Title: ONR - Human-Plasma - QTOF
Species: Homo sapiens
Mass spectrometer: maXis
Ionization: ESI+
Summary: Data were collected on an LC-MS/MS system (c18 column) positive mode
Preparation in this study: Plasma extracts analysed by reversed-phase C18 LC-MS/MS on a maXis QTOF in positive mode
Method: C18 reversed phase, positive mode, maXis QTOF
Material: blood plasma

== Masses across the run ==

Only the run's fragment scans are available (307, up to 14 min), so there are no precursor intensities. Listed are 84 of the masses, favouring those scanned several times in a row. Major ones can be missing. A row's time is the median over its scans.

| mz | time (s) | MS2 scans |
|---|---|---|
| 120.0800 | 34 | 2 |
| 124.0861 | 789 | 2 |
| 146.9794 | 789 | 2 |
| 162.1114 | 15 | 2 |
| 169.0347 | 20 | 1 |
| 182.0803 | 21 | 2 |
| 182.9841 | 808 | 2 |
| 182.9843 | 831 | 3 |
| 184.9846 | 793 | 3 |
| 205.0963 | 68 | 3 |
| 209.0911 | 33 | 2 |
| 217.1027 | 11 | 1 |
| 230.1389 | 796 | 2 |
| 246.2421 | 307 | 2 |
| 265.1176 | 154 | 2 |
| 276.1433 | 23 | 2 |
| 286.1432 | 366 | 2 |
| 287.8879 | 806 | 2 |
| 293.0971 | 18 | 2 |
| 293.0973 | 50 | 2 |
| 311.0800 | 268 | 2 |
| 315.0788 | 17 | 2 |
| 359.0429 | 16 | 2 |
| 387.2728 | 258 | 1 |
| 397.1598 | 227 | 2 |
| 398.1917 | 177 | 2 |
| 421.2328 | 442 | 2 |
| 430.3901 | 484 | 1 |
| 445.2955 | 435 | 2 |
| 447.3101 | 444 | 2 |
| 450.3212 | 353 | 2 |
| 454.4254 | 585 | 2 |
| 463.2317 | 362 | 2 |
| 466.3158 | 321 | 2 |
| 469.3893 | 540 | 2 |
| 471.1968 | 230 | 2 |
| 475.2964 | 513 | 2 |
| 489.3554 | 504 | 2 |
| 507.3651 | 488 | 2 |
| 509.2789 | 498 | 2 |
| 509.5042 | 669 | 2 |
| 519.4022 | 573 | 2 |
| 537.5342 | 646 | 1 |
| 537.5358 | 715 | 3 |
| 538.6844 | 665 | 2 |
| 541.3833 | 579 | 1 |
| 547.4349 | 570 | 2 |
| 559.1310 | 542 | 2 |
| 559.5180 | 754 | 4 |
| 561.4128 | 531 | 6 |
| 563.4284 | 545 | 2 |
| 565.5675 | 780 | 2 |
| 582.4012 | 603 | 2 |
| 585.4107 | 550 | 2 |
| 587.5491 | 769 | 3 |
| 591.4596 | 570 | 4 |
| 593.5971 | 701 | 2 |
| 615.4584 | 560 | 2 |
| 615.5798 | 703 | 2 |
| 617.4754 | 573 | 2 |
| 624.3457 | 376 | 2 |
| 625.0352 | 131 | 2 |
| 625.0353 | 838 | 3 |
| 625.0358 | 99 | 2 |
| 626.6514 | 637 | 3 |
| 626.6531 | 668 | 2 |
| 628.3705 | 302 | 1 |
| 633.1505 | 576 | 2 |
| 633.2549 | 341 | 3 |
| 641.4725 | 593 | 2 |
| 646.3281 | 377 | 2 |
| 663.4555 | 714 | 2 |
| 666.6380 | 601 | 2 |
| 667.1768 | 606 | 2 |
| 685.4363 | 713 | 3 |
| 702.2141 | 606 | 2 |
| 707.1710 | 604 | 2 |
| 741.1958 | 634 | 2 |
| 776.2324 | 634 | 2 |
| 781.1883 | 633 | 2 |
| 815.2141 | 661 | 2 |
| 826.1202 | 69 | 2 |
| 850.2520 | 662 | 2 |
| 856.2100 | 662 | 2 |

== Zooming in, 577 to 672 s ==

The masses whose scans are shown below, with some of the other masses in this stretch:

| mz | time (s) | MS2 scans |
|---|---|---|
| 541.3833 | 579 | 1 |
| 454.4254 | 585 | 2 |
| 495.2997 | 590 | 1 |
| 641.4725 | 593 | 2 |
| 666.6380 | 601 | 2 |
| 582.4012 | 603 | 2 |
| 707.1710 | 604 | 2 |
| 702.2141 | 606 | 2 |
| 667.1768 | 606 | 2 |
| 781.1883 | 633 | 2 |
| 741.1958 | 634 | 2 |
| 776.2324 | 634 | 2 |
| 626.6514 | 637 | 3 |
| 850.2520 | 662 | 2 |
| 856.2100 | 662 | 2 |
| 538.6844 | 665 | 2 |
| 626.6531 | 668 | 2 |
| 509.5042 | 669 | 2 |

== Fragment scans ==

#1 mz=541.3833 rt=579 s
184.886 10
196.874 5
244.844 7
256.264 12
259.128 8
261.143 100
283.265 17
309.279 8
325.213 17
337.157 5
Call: Tentative formulas, best first: C29H53N2O7+ 0.23.

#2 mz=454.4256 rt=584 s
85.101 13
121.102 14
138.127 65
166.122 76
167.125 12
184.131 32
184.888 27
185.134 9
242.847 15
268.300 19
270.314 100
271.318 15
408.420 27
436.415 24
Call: Tentatively 10-(octadecylamino)-10-oxodecanoic acid, CCCCCCCCCCCCCCCCCCNC(=O)CCCCCCCCC(=O)O or a related isomer (C28H55NO3, [M+H]+). Class: Fatty Acyls.
Peak assignments: 85.101: C6H13+ | 121.102: C9H13+ | 138.127: C9H16N+ | 166.122: C10H16NO+ | 184.131: C10H18NO2+ | 268.300: C18H38N+ | 270.314: C18H40N+ | 408.420: C27H54NO+ | 436.415: C28H54NO2+

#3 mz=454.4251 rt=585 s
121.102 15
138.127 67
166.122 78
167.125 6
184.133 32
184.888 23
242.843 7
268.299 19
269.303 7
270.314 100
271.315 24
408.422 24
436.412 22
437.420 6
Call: Tentatively 10-(octadecylamino)-10-oxodecanoic acid, CCCCCCCCCCCCCCCCCCNC(=O)CCCCCCCCC(=O)O or a related isomer (C28H55NO3, [M+H]+). Class: Fatty Acyls.
Peak assignments: 138.127: C9H16N+ | 166.122: C10H16NO+ | 184.133: C10H18NO2+ | 268.299: C18H38N+ | 270.314: C18H40N+ | 436.412: C28H54NO2+

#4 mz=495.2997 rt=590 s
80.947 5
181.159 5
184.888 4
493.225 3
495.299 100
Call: Ion formula C29H45NaO3P+; adduct and structure open. This ion alone may not settle the call.

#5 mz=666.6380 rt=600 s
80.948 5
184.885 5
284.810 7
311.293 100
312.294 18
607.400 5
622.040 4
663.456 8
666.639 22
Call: Reads as siloxane background ion. A better scan would help confirm this.

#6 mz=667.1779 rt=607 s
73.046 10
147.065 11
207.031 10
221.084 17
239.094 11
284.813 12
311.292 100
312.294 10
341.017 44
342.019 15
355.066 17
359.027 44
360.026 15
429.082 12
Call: Reads as siloxane background ion.

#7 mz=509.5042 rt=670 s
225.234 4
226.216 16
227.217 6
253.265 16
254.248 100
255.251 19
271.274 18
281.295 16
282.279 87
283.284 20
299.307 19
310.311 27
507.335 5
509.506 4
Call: Tentatively N-[2-(tetradecanoylamino)ethyl]hexadecanamide, CCCCCCCCCCCCCCCC(=O)NCCNC(=O)CCCCCCCCCCCCC or a related isomer (C32H64N2O2, [M+H]+). Class: Fatty Acyls.
Peak assignments: 226.216: C14H28NO+ | 254.248: C16H32NO+ | 271.274: C16H35N2O+ | 281.295: C18H37N2+ | 282.279: C18H36NO+ | 509.506: precursor

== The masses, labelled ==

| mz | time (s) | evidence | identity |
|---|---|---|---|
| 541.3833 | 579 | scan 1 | unknown |
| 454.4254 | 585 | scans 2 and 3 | tentatively 10-(octadecylamino)-10-oxodecanoic acid or an isomer, C28H55NO3 [M+H]+, usually a lab contaminant |
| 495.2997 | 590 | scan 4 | probably C29H45NaO3P+ |
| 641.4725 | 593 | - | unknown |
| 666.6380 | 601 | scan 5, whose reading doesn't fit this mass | unknown |
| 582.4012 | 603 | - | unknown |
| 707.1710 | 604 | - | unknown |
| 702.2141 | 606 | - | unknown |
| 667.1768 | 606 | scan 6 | probably a siloxane background ion |
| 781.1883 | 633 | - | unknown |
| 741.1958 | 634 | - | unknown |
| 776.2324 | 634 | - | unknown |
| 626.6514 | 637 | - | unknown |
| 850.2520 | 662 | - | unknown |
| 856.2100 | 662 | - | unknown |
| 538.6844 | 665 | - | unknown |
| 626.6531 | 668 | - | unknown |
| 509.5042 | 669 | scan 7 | tentatively N-[2-(tetradecanoylamino)ethyl]hexadecanamide or an isomer, C32H64N2O2 [M+H]+, usually a lab contaminant |